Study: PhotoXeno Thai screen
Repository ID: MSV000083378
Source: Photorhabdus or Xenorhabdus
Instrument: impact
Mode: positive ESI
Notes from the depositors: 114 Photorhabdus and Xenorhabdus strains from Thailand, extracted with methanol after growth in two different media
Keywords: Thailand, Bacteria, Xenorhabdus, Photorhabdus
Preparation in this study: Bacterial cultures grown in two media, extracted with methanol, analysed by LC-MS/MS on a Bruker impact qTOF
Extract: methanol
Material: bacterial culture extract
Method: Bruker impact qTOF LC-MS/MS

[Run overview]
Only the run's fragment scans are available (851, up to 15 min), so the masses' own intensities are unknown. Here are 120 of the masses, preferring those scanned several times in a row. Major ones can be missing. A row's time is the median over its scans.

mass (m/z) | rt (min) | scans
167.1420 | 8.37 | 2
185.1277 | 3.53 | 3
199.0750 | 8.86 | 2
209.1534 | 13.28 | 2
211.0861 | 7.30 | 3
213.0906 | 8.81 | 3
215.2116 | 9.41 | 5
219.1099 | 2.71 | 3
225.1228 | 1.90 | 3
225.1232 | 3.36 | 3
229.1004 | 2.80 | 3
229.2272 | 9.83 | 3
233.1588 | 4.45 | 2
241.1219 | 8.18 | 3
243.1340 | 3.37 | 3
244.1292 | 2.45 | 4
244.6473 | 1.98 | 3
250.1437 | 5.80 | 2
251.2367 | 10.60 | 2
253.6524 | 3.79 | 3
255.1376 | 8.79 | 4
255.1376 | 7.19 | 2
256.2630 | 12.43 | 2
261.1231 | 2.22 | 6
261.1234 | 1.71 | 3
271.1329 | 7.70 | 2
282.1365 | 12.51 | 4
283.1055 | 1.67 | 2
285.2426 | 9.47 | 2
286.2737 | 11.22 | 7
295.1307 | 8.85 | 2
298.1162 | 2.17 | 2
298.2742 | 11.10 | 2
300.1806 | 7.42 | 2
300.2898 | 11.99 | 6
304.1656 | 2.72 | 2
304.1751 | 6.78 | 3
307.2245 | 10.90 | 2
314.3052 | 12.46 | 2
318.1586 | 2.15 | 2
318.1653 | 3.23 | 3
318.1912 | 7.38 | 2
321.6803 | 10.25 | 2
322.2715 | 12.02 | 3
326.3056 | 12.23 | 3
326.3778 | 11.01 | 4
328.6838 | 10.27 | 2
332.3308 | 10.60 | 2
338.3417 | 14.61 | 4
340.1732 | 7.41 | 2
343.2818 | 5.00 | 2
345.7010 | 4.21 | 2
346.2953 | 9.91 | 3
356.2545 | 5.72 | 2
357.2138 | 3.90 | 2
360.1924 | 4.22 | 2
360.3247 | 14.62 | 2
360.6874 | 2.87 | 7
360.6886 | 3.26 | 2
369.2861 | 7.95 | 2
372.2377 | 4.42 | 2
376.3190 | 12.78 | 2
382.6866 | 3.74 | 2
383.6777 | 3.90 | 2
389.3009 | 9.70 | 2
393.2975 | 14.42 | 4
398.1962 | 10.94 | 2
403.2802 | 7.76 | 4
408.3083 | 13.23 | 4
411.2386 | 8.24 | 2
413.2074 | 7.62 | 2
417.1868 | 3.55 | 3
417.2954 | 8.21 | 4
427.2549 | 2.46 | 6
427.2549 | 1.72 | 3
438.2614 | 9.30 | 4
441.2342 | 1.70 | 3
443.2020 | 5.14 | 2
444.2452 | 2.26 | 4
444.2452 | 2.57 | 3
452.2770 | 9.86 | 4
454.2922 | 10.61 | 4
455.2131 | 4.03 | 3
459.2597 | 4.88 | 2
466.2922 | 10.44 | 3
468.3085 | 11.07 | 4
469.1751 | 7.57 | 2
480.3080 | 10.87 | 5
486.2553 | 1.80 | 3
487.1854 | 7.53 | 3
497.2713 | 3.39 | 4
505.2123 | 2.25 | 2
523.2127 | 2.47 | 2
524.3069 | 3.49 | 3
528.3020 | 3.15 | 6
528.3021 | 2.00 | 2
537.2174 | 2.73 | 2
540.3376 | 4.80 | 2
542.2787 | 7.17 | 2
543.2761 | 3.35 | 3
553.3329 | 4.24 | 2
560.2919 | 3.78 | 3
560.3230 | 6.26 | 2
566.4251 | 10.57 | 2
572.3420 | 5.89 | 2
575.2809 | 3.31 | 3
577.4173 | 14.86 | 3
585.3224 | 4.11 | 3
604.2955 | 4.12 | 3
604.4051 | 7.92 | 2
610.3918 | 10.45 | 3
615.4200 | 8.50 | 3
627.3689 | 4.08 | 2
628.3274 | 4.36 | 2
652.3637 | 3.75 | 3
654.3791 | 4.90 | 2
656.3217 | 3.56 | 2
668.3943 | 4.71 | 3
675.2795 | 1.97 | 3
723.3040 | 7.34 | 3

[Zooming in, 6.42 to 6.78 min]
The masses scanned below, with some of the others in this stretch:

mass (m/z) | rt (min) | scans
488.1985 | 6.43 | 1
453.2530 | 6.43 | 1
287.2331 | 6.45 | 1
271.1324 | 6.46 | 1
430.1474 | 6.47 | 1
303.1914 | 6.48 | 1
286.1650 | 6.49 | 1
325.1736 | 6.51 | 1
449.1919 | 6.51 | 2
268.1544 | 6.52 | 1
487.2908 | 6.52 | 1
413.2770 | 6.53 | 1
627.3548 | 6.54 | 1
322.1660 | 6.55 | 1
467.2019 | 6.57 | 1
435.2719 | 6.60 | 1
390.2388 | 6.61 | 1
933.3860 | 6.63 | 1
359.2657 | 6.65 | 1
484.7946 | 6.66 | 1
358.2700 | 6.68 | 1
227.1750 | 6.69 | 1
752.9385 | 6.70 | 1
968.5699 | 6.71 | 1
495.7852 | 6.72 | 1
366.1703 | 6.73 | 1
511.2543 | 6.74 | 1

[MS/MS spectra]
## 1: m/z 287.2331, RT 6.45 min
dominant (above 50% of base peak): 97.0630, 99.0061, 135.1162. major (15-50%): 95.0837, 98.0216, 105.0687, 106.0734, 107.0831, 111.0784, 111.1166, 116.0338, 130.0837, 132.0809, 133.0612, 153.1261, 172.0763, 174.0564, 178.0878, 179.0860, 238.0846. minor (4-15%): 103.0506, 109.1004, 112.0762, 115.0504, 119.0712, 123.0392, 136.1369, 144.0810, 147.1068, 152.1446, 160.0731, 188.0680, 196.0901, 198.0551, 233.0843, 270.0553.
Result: Fragments with one fitting formula: 111.1166 C8H15+. Ranked ion formulas (unconfirmed): C15H31N2O3+, score 0.09.

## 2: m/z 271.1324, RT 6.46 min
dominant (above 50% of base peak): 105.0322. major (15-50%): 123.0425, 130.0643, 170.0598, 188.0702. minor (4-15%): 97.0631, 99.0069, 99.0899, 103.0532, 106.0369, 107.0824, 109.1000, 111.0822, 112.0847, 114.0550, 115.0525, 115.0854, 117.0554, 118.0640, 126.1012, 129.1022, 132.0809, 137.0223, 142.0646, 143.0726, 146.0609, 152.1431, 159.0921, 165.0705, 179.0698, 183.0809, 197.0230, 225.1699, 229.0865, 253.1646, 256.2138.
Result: Ion formula probably C17H19O3+. This scan alone may not settle the call.
Fragment ions: 229.0865 C14H13O3+ (loss of C3H6); 183.0809 C13H11O+ (loss of C4H8O2); 179.0698 C10H11O3+ (loss of C7H8); 165.0705 C13H9+; 137.0223 C7H5O3+; 123.0425 C7H7O2+; 117.0554 C5H9O3+; 115.0525 C9H7+; 109.1000 C8H13+; 105.0322 C7H5O+; 103.0532 C8H7+; 99.0069 C4H3O3+; 97.0631 C6H9O+

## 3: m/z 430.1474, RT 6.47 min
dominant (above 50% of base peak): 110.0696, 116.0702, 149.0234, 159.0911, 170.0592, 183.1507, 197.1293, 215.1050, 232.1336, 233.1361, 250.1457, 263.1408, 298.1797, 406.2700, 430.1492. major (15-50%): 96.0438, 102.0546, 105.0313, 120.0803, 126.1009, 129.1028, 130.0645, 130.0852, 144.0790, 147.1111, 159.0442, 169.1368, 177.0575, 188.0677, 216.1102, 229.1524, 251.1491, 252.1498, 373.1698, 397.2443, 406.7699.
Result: Ion C20H25NNaO8+, likely [M+Na]+ of C20H25NO8; structure open. Another ion of the same compound would help confirm this.
Fragment ions: 233.1361 C11H21O5+; 232.1336 C14H18NO2+; 229.1524 C14H22NaO+; 170.0592 C11H8NO+; 159.0442 C10H7O2+; 149.0234 C8H5O3+; 130.0852 C6H12NO2+; 130.0645 C9H8N+; 116.0702 C5H10NO2+; 102.0546 C4H8NO2+; 96.0438 C5H6NO+

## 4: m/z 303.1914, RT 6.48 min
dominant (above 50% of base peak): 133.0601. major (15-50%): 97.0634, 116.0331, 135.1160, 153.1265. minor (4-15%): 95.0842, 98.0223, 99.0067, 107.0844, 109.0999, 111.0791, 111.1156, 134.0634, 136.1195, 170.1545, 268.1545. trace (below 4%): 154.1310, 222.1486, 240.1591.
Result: Ion C14H27N2O5+, likely [M+H]+ of C14H26N2O5; structure open. Class: Carboxylic acids and derivatives.
Fragment ions: 268.1545 C14H22NO4+ (loss of H2O + NH3); 170.1545 C10H20NO+; 153.1265 C10H17O+; 135.1160 C10H15+; 133.0601 C4H9N2O3+; 116.0331 C4H6NO3+; 111.1156 C8H15+; 111.0791 C7H11O+; 109.0999 C8H13+; 107.0844 C8H11+; 99.0067 C4H3O3+; 98.0223 C4H4NO2+; 97.0634 C6H9O+; 95.0842 C7H11+

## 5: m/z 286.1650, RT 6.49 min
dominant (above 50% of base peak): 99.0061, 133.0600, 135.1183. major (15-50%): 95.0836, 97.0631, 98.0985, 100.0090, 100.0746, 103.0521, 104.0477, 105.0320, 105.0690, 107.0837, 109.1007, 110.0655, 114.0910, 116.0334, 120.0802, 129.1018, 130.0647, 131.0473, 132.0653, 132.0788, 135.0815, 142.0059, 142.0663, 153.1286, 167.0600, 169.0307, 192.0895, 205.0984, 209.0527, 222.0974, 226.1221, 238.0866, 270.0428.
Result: Ion formula probably C14H24NO5+. Another ion of the same compound would help confirm this.

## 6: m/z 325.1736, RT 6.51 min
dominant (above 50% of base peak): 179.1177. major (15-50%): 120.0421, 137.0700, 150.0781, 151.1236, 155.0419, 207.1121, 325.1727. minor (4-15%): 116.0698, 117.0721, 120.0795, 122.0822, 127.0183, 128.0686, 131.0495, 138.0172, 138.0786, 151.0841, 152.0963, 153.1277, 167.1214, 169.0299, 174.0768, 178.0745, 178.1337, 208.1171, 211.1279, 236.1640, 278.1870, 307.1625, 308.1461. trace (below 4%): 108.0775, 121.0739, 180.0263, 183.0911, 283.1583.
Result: Elutes with scan 4, and the two masses fit one molecule, C14H26N2O5, as [M+H]+ there and [M+Na]+ here. The ion is then C14H26N2NaO5+.
Fragment ions: 325.1727 C14H26N2NaO5+ precursor; 308.1461 C14H23NNaO5+ (loss of NH3); 307.1625 C14H24N2NaO4+ (loss of H2O); 236.1640 C14H22NO2+; 207.1121 C11H15N2O2+; 179.1177 C10H15N2O+; 155.0419 C4H8N2NaO3+; 151.1236 C9H15N2+; 138.0172 C6H4NO3+; 137.0700 C7H9N2O+; 131.0495 C9H7O+; 116.0698 C5H10NO2+

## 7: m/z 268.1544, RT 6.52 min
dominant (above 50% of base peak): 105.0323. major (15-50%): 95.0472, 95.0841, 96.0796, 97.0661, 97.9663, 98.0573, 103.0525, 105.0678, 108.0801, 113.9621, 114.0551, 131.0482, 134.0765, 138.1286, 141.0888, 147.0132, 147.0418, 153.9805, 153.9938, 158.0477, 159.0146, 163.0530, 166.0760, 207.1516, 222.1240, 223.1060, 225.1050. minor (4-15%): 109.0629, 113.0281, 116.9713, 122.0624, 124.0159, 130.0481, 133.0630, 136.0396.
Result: Fragments with one fitting formula: 114.0551 C5H8NO2+. Ranked ion formulas (unconfirmed): C14H22NO4+, score 0.12.

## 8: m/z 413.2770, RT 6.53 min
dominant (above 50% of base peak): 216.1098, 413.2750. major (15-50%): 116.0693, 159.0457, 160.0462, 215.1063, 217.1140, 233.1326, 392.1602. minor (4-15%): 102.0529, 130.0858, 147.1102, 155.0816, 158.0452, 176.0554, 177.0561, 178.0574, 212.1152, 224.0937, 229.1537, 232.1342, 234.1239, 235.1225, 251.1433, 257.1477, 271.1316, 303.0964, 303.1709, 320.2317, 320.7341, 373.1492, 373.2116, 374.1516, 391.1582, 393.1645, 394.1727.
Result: Fragments with one fitting formula: 147.1102 C6H15N2O2+, 116.0693 C5H10NO2+, 102.0529 C4H8NO2+.

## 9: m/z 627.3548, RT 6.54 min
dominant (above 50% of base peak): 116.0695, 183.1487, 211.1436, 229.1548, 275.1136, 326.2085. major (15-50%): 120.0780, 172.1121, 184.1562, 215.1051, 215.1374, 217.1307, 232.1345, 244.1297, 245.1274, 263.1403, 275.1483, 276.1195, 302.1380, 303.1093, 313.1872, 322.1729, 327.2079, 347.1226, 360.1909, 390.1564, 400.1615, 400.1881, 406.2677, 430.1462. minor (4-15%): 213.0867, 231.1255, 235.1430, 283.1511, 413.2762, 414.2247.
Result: Ion formula probably C28H52N4NaO10+. This scan alone may not settle the call.
Structure candidates for C14H26N2O5 [2M+Na]+, most likely first: 3-hydroxydecanoyl asparagine, CCCCCCCC(O)CC(=O)NC(CC(N)=O)C(=O)O (in silico), p=0.13; NC(=O)CC(NC(=O)CCCCCCCCCO)C(=O)O (in silico), p=0.03; none of these, p=0.84
Fragment ions: 414.2247 C19H32N3O7+; 302.1380 C17H20NO4+; 183.1487 C10H19N2O+; 172.1121 C12H14N+; 116.0695 C5H10NO2+

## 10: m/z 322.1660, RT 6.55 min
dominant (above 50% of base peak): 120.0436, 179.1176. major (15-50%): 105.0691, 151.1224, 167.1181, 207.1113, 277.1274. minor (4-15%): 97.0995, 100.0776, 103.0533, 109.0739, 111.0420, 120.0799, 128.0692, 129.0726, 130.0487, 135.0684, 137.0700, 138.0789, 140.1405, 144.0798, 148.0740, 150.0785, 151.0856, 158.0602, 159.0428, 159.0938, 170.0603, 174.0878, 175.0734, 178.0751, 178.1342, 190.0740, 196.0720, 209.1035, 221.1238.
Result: Fragments with one fitting formula: 151.1224 C9H15N2+, 140.1405 C9H18N+, 97.0995 C7H13+. Ranked ion formulas (unconfirmed): C18H20N5O+, score 0.10.

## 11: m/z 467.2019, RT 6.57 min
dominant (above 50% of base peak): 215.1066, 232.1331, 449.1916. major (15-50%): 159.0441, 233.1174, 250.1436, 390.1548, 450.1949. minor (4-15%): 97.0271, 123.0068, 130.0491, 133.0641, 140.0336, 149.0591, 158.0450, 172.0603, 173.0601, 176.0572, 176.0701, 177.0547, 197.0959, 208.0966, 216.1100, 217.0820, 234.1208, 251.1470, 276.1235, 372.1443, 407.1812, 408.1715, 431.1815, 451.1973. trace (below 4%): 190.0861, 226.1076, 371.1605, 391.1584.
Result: Ion C22H31N2O9+, likely [M+H]+ of C22H30N2O9; structure open.
Fragment ions: 449.1916 C22H29N2O8+ (loss of H2O); 431.1815 C22H27N2O7+ (loss of 2 H2O); 407.1812 C20H27N2O7+ (loss of C2H4O2); 390.1548 C20H24NO7+ (loss of C2H7NO2); 372.1443 C20H22NO6+; 276.1235 C15H18NO4+; 250.1436 C14H20NO3+; 233.1174 C14H17O3+; 232.1331 C14H18NO2+; 215.1066 C14H15O2+; 208.0966 C11H14NO3+; 197.0959 C14H13O+; 177.0547 C10H9O3+; 176.0701 C10H10NO2+; 173.0601 C11H9O2+; 172.0603 C7H10NO4+; 159.0441 C10H7O2+; 158.0450 C6H8NO4+; 149.0591 C9H9O2+; 140.0336 C6H6NO3+; 133.0641 C9H9O+; 130.0491 C5H8NO3+; 97.0271 C5H5O2+

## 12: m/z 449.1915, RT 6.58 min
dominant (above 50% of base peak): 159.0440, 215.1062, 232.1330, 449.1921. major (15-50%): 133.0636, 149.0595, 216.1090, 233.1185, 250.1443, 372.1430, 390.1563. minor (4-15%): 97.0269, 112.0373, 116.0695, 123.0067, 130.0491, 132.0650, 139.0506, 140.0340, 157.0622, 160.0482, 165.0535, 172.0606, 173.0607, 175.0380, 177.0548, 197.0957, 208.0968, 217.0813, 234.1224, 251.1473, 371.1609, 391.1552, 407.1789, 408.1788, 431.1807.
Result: Comes out with scan 11, and the two masses fit one molecule, C22H30N2O9, as [M+H]+ there and [M+H-H2O]+ here. From this scan alone: [M+H]+ of C22H28N2O8; a weak lead is CC(=O)NC1CC(=O)OC1C(O)C(=O)NC(CC(C)C)C1Cc2cccc(O)c2C(=O)O1 or something close to it.
Structure candidates for C22H28N2O8 [M+H]+, most likely first: CC(=O)NC1CC(=O)OC1C(O)C(=O)NC(CC(C)C)C1Cc2cccc(O)c2C(=O)O1, p=0.42; none of these, p=0.58
Fragment ions: 449.1921 C22H29N2O8+ precursor; 431.1807 C22H27N2O7+ (loss of H2O); 407.1789 C20H27N2O7+ (loss of C2H2O); 390.1563 C20H24NO7+ (loss of C2H5NO); 372.1430 C20H22NO6+ (loss of C2H7NO2); 371.1609 C20H23N2O5+ (loss of C2H6O3); 232.1330 C14H18NO2+; 217.0813 C8H13N2O5+; 215.1062 C14H15O2+; 208.0968 C11H14NO3+; 197.0957 C14H13O+; 177.0548 C10H9O3+; 175.0380 C10H7O3+; 172.0606 C7H10NO4+; 165.0535 C9H9O3+; 159.0440 C10H7O2+; 157.0622 C11H9O+; 149.0595 C9H9O2+; 140.0340 C6H6NO3+; 139.0506 C6H7N2O2+; 133.0636 C9H9O+; 132.0650 C5H10NO3+; 130.0491 C5H8NO3+; 116.0695 C5H10NO2+; 112.0373 C5H6NO2+; 97.0269 C5H5O2+

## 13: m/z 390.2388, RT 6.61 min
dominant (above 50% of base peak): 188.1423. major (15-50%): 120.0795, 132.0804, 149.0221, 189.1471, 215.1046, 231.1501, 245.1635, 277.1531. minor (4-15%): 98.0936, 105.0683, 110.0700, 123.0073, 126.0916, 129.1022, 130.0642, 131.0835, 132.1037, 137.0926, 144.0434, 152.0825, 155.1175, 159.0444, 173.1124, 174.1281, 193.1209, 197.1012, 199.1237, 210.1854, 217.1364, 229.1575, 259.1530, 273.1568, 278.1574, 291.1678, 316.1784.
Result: Ion formula probably C21H32N3O4+.
Fragment ions: 291.1678 C16H23N2O3+ (loss of C5H9NO); 277.1531 C15H21N2O3+; 273.1568 C16H21N2O2+; 245.1635 C15H21N2O+; 231.1501 C14H19N2O+; 229.1575 C16H21O+; 215.1046 C14H15O2+; 210.1854 C13H24NO+; 199.1237 C13H15N2+; 193.1209 C12H17O2+; 188.1423 C13H18N+; 174.1281 C12H16N+; 159.0444 C10H7O2+; 155.1175 C8H15N2O+; 149.0221 C8H5O3+; 144.0434 C9H6NO+; 137.0926 C4H13N2O3+; 132.0804 C9H10N+; 131.0835 C10H11+; 130.0642 C9H8N+; 129.1022 C6H13N2O+; 126.0916 C7H12NO+; 110.0700 C5H8N3+; 105.0683 C8H9+

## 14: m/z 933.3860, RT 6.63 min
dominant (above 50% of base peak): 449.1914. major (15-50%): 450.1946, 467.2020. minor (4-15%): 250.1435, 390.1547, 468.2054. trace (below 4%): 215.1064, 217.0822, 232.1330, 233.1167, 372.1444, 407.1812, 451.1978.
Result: The ion is C44H61N4O18+.
Structure candidates for C22H30N2O9 [2M+H]+, most likely first: CC(=O)NC(CC(=O)O)C(O)C(O)C(=O)NC(CC(C)C)C1Cc2cccc(O)c2C(=O)O1 (in silico), p=0.15; none of these, p=0.85
Fragment ions: 250.1435 C14H20NO3+

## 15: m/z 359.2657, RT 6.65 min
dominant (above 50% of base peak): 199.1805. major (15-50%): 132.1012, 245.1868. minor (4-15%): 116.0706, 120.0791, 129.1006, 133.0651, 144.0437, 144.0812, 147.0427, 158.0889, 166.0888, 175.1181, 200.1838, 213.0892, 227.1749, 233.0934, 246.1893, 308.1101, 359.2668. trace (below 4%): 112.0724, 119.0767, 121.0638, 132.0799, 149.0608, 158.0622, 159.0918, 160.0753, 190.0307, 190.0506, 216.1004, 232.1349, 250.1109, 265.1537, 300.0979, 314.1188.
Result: Fragments with one fitting formula: 116.0706 C5H10NO2+. Ranked ion formulas (unconfirmed): C22H35N2O2+, score 0.41.

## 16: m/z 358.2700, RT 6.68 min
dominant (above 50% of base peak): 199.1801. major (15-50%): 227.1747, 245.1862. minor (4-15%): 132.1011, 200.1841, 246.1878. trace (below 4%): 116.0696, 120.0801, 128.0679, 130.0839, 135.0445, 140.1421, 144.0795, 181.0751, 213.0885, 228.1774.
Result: Ion C18H36N3O4+, likely [M+H]+ of C18H35N3O4; structure open.
Structure candidates for C18H35N3O4 [M+H]+, most likely first: Leu-leu-leu, CC(C)CC(N)C(=O)NC(CC(C)C)C(=O)NC(CC(C)C)C(=O)O, p=0.17; Ile-Ile-Ile, CCC(C)C(N)C(=O)NC(C(=O)NC(C(=O)O)C(C)CC)C(C)CC, p=0.03; none of these, p=0.80
Fragment ions: 227.1747 C12H23N2O2+; 199.1801 C11H23N2O+; 132.1011 C6H14NO2+

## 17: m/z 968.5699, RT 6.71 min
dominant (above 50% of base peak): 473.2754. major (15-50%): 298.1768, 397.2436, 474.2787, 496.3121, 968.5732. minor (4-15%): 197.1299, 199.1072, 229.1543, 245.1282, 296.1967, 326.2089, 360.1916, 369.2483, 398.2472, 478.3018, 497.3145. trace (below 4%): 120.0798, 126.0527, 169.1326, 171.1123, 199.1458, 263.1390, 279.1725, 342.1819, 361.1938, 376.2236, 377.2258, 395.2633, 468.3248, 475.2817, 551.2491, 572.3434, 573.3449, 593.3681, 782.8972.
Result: [M+H]+ of C49H77N9O11; a weak lead is CC(C)CC(NC(=O)C(Cc1ccccc1)NC(=O)C1CCCN1C(=O)C1CCCN1C(=O)C(NC(=O)C(NC(=O)C(NC(=O)C1CCCN1C(=O)C(N)C(C)O)C(C)C)C(C)C)C(C)C)C(=O)O or something close to it. Class: Polypeptides.
Structure candidates for C49H77N9O11 [M+H]+, most likely first: CC(C)CC(NC(=O)C(Cc1ccccc1)NC(=O)C1CCCN1C(=O)C1CCCN1C(=O)C(NC(=O)C(NC(=O)C(NC(=O)C1CCCN1C(=O)C(N)C(C)O)C(C)C)C(C)C)C(C)C)C(=O)O, p=0.38; none of these, p=0.62
Fragment ions: 968.5732 C49H78N9O11+ precursor; 199.1072 C9H15N2O3+; 197.1299 C15H17+

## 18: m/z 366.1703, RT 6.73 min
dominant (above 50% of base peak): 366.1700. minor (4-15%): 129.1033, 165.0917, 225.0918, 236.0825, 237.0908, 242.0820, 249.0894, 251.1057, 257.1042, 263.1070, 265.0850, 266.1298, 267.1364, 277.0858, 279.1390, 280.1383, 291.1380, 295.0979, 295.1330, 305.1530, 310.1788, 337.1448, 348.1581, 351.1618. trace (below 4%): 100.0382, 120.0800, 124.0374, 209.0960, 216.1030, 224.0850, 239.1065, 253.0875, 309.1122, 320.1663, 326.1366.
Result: Reads as metal adduct ion.

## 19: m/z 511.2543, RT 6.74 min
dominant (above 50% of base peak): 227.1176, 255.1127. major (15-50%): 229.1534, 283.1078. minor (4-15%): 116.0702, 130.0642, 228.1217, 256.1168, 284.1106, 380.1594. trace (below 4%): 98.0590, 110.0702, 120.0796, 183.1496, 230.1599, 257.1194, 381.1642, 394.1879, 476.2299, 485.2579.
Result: Ion C27H35N4O6+, likely [M+H]+ of C27H34N4O6; structure open.
Fragment ions: 283.1078 C16H15N2O3+; 229.1534 C11H21N2O3+; 227.1176 C14H15N2O+; 130.0642 C9H8N+; 116.0702 C5H10NO2+

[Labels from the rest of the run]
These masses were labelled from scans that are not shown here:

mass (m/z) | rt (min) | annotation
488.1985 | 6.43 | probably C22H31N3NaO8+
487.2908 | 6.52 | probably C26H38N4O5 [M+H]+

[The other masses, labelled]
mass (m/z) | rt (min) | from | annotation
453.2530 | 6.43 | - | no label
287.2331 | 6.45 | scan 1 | no label
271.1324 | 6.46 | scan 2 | tentatively C17H19O3+
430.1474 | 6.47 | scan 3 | probably C20H25NO8 [M+Na]+
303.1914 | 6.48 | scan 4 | probably C14H26N2O5 [M+H]+
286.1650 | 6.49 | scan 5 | tentatively C14H24NO5+
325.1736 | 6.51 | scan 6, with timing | probably [M+Na]+ of the molecule that gives 303.1914 (C14H26N2O5)
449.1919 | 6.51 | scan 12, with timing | tentatively CC(=O)NC1CC(=O)OC1C(O)C(=O)NC(CC(C)C)C1Cc2cccc(O)c2C(=O)O1 or an isomer, C22H28N2O8 [M+H]+, though it may just be [M+H-H2O]+ of the molecule that gives 467.2019 (C22H30N2O9)
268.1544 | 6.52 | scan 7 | no label
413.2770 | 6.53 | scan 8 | no label
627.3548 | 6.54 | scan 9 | tentatively C28H52N4NaO10+
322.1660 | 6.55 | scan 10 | no label
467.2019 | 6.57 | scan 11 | probably C22H30N2O9 [M+H]+
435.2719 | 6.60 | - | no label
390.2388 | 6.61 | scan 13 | tentatively C21H32N3O4+
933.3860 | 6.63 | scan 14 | C44H61N4O18+
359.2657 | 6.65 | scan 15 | no label
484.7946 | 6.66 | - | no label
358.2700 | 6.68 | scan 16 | probably C18H35N3O4 [M+H]+
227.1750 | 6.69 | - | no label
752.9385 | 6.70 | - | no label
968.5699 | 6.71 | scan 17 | tentatively CC(C)CC(NC(=O)C(Cc1ccccc1)NC(=O)C1CCCN1C(=O)C1CCCN1C(=O)C(NC(=O)C(NC(=O)C(NC(=O)C1CCCN1C(=O)C(N)C(C)O)C(C)C)C(C)C)C(C)C)C(=O)O or an isomer, C49H77N9O11 [M+H]+
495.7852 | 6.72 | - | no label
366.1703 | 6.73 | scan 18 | probably a metal adduct ion
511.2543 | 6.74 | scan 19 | probably C27H34N4O6 [M+H]+

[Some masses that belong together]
- At 6.48 min, 2 masses probably come from one molecule, C14H26N2O5: 303.1914 [M+H]+ and 325.1736 [M+Na]+.